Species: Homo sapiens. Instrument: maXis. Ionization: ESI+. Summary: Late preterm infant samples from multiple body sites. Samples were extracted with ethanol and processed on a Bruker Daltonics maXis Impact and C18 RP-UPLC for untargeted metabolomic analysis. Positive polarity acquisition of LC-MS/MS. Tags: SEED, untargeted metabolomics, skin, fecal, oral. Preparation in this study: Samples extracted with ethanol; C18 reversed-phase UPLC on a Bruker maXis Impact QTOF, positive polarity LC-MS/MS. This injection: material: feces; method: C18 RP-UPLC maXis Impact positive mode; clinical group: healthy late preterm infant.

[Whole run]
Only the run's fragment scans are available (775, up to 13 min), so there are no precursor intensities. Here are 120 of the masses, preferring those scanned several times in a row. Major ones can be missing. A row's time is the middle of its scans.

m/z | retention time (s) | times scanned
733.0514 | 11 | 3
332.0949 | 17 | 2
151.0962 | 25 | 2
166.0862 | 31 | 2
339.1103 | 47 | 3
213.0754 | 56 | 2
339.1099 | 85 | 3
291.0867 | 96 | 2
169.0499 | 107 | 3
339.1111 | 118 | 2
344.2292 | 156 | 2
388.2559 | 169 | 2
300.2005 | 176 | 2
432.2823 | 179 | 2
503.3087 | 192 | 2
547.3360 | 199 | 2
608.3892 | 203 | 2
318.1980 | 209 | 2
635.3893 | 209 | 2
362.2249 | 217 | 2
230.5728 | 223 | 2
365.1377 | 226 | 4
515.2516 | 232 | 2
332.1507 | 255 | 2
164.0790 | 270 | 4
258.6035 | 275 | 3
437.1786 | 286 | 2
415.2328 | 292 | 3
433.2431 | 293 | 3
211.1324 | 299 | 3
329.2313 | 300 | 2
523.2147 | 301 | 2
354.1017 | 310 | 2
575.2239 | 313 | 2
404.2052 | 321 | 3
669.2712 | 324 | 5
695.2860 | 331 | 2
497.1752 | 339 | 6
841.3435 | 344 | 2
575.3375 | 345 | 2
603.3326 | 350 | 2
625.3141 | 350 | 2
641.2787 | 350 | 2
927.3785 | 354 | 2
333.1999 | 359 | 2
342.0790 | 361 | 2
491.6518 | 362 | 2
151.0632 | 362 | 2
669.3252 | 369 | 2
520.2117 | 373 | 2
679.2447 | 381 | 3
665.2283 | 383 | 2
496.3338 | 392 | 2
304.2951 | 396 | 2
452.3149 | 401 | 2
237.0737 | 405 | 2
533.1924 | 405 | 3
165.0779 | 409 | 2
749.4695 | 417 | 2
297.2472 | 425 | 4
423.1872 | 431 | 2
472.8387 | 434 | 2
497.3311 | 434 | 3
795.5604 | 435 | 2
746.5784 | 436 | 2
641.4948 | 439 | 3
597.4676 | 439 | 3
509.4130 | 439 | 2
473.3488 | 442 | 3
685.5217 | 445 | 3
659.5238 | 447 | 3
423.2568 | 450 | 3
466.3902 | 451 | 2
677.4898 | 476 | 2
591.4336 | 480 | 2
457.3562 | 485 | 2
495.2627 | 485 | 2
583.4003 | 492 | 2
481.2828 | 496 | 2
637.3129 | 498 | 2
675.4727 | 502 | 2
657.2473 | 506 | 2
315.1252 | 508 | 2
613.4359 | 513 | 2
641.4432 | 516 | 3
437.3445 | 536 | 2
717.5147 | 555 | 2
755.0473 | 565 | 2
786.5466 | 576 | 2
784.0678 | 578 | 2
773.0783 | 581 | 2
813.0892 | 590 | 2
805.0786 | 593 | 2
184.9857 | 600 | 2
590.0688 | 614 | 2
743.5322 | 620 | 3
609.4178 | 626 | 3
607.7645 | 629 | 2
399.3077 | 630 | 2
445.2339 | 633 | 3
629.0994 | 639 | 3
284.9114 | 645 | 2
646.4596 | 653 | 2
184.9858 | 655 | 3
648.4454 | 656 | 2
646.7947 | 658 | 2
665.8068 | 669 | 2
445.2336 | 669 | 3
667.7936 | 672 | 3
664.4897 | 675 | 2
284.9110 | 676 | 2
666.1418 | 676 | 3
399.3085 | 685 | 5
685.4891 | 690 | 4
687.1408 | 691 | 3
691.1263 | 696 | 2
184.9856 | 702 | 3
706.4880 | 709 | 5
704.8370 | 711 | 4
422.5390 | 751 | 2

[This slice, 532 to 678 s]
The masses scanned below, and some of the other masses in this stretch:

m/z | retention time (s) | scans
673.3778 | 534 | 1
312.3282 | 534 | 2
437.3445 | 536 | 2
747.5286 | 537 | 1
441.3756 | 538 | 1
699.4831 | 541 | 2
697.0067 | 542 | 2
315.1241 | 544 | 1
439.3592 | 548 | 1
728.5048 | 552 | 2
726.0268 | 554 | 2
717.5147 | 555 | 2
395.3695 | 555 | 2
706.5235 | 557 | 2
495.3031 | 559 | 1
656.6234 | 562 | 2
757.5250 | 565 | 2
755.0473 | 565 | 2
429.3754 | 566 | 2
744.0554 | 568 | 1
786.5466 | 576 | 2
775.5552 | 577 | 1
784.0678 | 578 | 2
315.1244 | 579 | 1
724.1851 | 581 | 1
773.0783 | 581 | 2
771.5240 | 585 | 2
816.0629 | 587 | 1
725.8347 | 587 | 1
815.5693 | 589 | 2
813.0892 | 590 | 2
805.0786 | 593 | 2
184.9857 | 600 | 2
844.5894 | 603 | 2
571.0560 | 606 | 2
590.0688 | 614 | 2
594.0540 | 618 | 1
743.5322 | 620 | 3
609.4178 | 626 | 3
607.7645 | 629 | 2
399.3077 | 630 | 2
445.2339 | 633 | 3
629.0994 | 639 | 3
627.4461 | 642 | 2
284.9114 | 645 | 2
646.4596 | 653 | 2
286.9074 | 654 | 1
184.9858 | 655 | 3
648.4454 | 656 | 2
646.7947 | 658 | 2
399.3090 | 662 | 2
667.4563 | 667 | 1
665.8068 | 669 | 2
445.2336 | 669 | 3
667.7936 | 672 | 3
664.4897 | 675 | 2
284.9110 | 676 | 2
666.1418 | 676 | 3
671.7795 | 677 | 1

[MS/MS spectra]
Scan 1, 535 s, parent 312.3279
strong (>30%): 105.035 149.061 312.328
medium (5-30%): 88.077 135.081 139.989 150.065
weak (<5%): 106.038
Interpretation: Composition C20H42NO+; not identified further. A better scan would help confirm this.

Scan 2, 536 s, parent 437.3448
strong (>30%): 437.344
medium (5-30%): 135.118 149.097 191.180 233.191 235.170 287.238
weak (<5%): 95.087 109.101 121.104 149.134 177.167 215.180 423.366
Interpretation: C30H45O2+; most likely C30H44O2 as [M+H]+. No structure assigned. A better scan would help confirm this.
Peaks: m/z 95.087 C7H11+ | m/z 109.101 C8H13+ | m/z 135.118 C10H15+ | m/z 149.097 C10H13O+ | m/z 149.134 C11H17+ | m/z 191.180 C14H23+ | m/z 215.180 C16H23+ | m/z 233.191 C16H25O+ | m/z 235.170 C15H23O2+ | m/z 287.238 C20H31O+ loss of C10H14O | m/z 437.344 precursor
Ranked candidates for C30H44O2 [M+H]+: CC1CCC2(C)CCC3(C)C(=CC(=O)C4C5(C)C=CC(=O)C(C)(C)C5CCC43C)C2C1C (in silico), p=0.10 | CC1(C)CCC2(C)CCC3(C)C(=CC(=O)C4C5(C)C=CC(=O)C(C)(C)C5CCC43C)C2C1 (in silico), p=0.09 | none of these, p=0.81

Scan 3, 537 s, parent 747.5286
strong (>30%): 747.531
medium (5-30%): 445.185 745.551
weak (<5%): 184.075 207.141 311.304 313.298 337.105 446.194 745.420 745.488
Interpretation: Composition C38H76NaO12+; not identified further. This ion alone may not settle the call.

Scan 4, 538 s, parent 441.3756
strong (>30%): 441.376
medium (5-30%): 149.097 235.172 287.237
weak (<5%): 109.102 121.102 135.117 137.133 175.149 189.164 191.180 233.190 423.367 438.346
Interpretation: C30H49O2+; most likely C30H48O2 as [M+H]+. No structure assigned. Likely class: Prenol lipids. A better scan would help confirm this.
Peaks: m/z 109.102 C8H13+ | m/z 121.102 C9H13+ | m/z 135.117 C10H15+ | m/z 137.133 C10H17+ | m/z 149.097 C10H13O+ | m/z 175.149 C13H19+ | m/z 189.164 C14H21+ | m/z 191.180 C14H23+ | m/z 233.190 C16H25O+ | m/z 287.237 C20H31O+ loss of C10H18O | m/z 423.367 C30H47O+ loss of H2O | m/z 441.376 precursor
Ranked candidates for C30H48O2 [M+H]+: 11-oxo-alpha-amyrin, CC1CCC2(C)CCC3(C)C(=CC(=O)C4C5(C)CCC(O)C(C)(C)C5CCC43C)C2C1C, p=0.26 | 11-oxo-beta-amyrin, CC1(C)CCC2(C)CCC3(C)C(=CC(=O)C4C5(C)CCC(O)C(C)(C)C5CCC43C)C2C1, p=0.18 | none of these, p=0.56

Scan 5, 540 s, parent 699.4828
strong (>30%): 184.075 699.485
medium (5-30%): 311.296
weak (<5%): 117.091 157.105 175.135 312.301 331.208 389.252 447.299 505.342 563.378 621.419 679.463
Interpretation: Best ion formula, uncertain: C38H69NO8P+. What was isolated is the M+1 isotope of that ion.

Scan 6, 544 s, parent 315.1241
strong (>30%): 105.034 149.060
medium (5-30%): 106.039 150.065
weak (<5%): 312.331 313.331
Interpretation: Likely Diethylene glycol dibenzoate, O=C(OCCOCCOC(=O)c1ccccc1)c1ccccc1 or a close isomer (C18H18O5, [M+H]+).
Peaks: m/z 105.034 C7H5O+ | m/z 149.060 C9H9O2+ loss of C9H10O3
Ranked candidates for C18H18O5 [M+H]+: Diethylene glycol dibenzoate, O=C(OCCOCCOC(=O)c1ccccc1)c1ccccc1, p=0.42 | none of these, p=0.58

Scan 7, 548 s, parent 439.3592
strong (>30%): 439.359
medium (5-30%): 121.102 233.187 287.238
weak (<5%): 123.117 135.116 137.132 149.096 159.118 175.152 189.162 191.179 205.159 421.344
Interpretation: Composition C30H47O2+; not identified further.
Peaks: m/z 121.102 C9H13+ | m/z 123.117 C9H15+ | m/z 135.116 C10H15+ | m/z 137.132 C10H17+ | m/z 149.096 C10H13O+ | m/z 159.118 C12H15+ | m/z 191.179 C14H23+ | m/z 205.159 C14H21O+ | m/z 287.238 C20H31O+ loss of C10H16O | m/z 421.344 C30H45O+ loss of H2O | m/z 439.359 precursor
Ranked candidates for C30H46O2 [M+H]+: CC1CCC2(C)CCC3(C)C(=CC(=O)C4C5(C)CCC(=O)C(C)(C)C5CCC43C)C2C1C, p=0.13 | CC1(C)C=C2C3CC(=O)C4C5(C)CCC(=O)C(C)(C)C5CCC4(C)C3(C)CCC2(C)CC1, p=0.04 | Olean-12-ene-3,11-dione, CC1(C)CCC2(C)CCC3(C)C(=CC(=O)C4C5(C)CCC(=O)C(C)(C)C5CCC43C)C2C1, p=0.04 | none of these, p=0.79

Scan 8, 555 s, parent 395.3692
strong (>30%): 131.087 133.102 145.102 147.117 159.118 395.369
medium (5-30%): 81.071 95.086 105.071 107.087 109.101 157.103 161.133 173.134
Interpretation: Best ion formula, uncertain: C29H47+. Likely class: Steroids and steroid derivatives.
Peaks: m/z 81.071 C6H9+ | m/z 95.086 C7H11+ | m/z 105.071 C8H9+ | m/z 107.087 C8H11+ | m/z 109.101 C8H13+ | m/z 131.087 C10H11+ | m/z 133.102 C10H13+ | m/z 145.102 C11H13+ | m/z 147.117 C11H15+ | m/z 157.103 C12H13+ | m/z 159.118 C12H15+ | m/z 161.133 C12H17+ | m/z 173.134 C13H17+ | m/z 395.369 precursor
Ranked candidates: Ikshusterol, CCC(CCC(C)C1CCC2C3C(O)C=C4CC(O)CCC4(C)C3CCC12C)C(C)C as [M+H-2H2O]+, p=0.19 | Stigmast-4-ene-3,6-diol, CCC(CCC(C)C1CCC2C3CC(O)C4=CC(O)CCC4(C)C3CCC12C)C(C)C as [M+H-2H2O]+, p=0.04 | CCC(CCC(C)C1CCC2C3C=CC4=CC=CCC4(C)C3CCC12C)C(C)C as [M+H]+, p=0.04 | none of these, p=0.73

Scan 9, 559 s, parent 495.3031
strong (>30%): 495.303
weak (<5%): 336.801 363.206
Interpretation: Composition C29H45NaO3P+; not identified further. This ion alone may not settle the call.

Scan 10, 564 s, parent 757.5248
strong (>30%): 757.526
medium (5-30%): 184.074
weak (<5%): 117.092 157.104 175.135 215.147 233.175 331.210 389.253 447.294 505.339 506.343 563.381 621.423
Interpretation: Best ion formula, uncertain: C42H75N2NaO6P+. This ion alone may not settle the call.
Peaks: m/z 117.092 C6H13O2+ | m/z 175.135 C9H19O3+ | m/z 389.253 C17H39N2NaO4P+ | m/z 447.294 C20H45N2NaO5P+ | m/z 757.526 precursor

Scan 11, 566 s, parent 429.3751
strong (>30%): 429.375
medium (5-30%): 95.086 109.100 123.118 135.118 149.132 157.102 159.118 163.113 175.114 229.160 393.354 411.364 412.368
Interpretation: Tentatively CCC(CCC(C)C1CCC2C3C(=O)C=C4CC(O)CCC4(C)C3CCC12C)C(C)C or a related isomer (C29H48O2, [M+H]+). Likely class: Steroids and steroid derivatives.
Peaks: m/z 95.086 C7H11+ | m/z 109.100 C8H13+ | m/z 123.118 C9H15+ | m/z 135.118 C10H15+ | m/z 149.132 C11H17+ | m/z 157.102 C12H13+ | m/z 159.118 C12H15+ | m/z 163.113 C11H15O+ | m/z 175.114 C12H15O+ | m/z 229.160 C16H21O+ | m/z 393.354 C29H45+ loss of 2 H2O | m/z 411.364 C29H47O+ loss of H2O | m/z 429.375 precursor
Ranked candidates for C29H48O2 [M+H]+: CCC(CCC(C)C1CCC2C3C(=O)C=C4CC(O)CCC4(C)C3CCC12C)C(C)C, p=0.24 | 6alpha-hydroxystigmast-4-en-3-one, CCC(CCC(C)C1CCC2C3CC(O)C4=CC(=O)CCC4(C)C3CCC12C)C(C)C, p=0.10 | CCC(CCC(C)C1CCC2C3C(C=O)=C4CC(O)CCC4(C)C3CCC12C)C(C)C, p=0.05 | none of these, p=0.61

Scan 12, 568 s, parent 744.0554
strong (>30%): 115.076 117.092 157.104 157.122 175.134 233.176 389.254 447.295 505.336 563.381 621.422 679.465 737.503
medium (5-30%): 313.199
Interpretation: Unknown.

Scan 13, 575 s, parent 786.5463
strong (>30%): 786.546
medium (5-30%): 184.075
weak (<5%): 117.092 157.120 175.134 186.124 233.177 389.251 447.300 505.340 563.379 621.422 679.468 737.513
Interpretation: Best ion formula, uncertain: C44H78NNaO7P+. This ion alone may not settle the call.
Peaks: m/z 117.092 C6H13O2+ | m/z 175.134 C9H19O3+ | m/z 233.177 C12H25O4+ | m/z 621.422 C34H63NaO6P+ loss of C10H15NO | m/z 786.546 precursor

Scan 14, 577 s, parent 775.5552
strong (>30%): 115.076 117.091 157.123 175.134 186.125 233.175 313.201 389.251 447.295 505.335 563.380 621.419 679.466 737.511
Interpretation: Not annotated.

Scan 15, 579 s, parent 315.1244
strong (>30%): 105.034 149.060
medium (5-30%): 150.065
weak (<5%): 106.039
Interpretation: Likely Diethylene glycol dibenzoate, O=C(OCCOCCOC(=O)c1ccccc1)c1ccccc1 or a close isomer (C18H18O5, [M+H]+).
Peaks: m/z 105.034 C7H5O+ | m/z 149.060 C9H9O2+ loss of C9H10O3
Ranked candidates for C18H18O5 [M+H]+: Diethylene glycol dibenzoate, O=C(OCCOCCOC(=O)c1ccccc1)c1ccccc1, p=0.42 | none of these, p=0.58

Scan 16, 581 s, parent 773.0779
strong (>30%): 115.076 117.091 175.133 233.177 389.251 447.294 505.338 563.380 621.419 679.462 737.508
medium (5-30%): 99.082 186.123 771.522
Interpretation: Small ions: 99.082 C6H11O+.

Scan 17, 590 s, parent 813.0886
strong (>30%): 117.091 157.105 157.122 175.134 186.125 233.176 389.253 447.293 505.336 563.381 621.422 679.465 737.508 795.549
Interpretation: Unassigned.

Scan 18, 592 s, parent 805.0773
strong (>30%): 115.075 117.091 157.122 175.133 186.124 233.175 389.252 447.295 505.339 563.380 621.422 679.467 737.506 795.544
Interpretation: Not annotated.

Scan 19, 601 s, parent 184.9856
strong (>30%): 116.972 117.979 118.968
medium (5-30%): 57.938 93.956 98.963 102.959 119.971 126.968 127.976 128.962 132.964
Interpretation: Reads as inorganic or metal-containing ion.

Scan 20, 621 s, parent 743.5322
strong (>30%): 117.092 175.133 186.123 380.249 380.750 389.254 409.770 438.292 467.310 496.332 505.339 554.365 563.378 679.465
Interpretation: Unassigned.

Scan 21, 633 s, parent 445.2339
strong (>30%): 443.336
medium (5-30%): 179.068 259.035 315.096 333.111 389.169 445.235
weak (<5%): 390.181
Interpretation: Best ion formula, uncertain: C20H39NaO7P+. Much of the strong signal is not assigned to this ion.

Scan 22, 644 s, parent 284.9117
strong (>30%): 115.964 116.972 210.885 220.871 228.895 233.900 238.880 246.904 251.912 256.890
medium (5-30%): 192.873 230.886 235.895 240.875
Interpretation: Reads as inorganic or metal-containing ion.

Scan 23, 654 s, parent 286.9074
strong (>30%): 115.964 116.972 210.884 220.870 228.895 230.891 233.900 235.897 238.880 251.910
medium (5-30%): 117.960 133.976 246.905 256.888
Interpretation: Reads as inorganic or metal-containing ion.

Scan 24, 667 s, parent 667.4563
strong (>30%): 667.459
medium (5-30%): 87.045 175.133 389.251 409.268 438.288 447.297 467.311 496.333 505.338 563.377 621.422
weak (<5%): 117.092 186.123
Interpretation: Small ions: 117.092 C6H13O2+, 87.045 C4H7O2+.

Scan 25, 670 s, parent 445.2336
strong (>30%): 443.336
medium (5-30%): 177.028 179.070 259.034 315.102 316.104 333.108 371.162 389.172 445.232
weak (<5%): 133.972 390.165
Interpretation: Best ion formula, uncertain: C20H39NaO7P+. Much of the strong signal is not assigned to this ion.

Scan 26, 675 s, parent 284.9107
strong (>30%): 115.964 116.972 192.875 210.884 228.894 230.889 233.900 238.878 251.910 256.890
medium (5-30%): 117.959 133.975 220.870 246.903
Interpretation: Reads as inorganic or metal-containing ion.

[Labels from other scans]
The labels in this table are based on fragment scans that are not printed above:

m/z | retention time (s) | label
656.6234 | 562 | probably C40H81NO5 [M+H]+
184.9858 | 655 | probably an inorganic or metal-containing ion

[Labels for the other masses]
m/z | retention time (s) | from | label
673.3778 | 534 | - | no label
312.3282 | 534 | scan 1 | probably C20H42NO+
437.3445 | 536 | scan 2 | probably C30H44O2 [M+H]+
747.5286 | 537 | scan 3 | probably C38H76NaO12+
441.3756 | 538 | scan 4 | probably C30H48O2 [M+H]+
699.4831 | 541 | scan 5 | perhaps an isotope peak of C38H69NO8P+
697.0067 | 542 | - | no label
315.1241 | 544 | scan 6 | likely Diethylene glycol dibenzoate or an isomer, C18H18O5 [M+H]+, usually a lab contaminant
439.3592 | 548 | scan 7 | C30H47O2+
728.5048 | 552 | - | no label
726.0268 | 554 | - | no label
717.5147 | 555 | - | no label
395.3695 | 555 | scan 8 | tentatively C29H47+
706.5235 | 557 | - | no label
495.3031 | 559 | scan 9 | probably C29H45NaO3P+
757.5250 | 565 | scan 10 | tentatively C42H75N2NaO6P+
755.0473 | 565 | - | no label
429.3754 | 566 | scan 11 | tentatively CCC(CCC(C)C1CCC2C3C(=O)C=C4CC(O)CCC4(C)C3CCC12C)C(C)C or an isomer, C29H48O2 [M+H]+
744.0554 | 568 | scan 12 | no label
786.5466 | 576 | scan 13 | tentatively C44H78NNaO7P+
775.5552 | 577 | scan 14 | no label
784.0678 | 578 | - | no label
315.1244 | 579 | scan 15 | likely Diethylene glycol dibenzoate or an isomer, C18H18O5 [M+H]+, usually a lab contaminant
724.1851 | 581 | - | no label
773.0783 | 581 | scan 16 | no label
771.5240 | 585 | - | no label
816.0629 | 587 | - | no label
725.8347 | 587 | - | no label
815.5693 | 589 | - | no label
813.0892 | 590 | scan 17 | no label
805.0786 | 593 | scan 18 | no label
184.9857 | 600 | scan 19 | probably an inorganic or metal-containing ion
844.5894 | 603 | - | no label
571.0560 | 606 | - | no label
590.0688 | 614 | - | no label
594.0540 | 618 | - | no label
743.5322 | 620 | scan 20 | no label
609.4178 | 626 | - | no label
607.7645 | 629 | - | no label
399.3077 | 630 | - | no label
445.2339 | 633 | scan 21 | tentatively C20H39NaO7P+ (the spectrum may be mixed)
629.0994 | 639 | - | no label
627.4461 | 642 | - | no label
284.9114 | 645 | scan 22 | probably an inorganic or metal-containing ion
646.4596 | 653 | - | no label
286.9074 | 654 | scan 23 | probably an inorganic or metal-containing ion
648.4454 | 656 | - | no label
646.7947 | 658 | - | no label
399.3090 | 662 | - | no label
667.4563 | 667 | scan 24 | no label
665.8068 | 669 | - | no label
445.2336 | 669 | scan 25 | tentatively C20H39NaO7P+ (the spectrum may be mixed)
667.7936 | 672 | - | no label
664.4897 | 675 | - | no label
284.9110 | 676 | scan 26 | probably an inorganic or metal-containing ion
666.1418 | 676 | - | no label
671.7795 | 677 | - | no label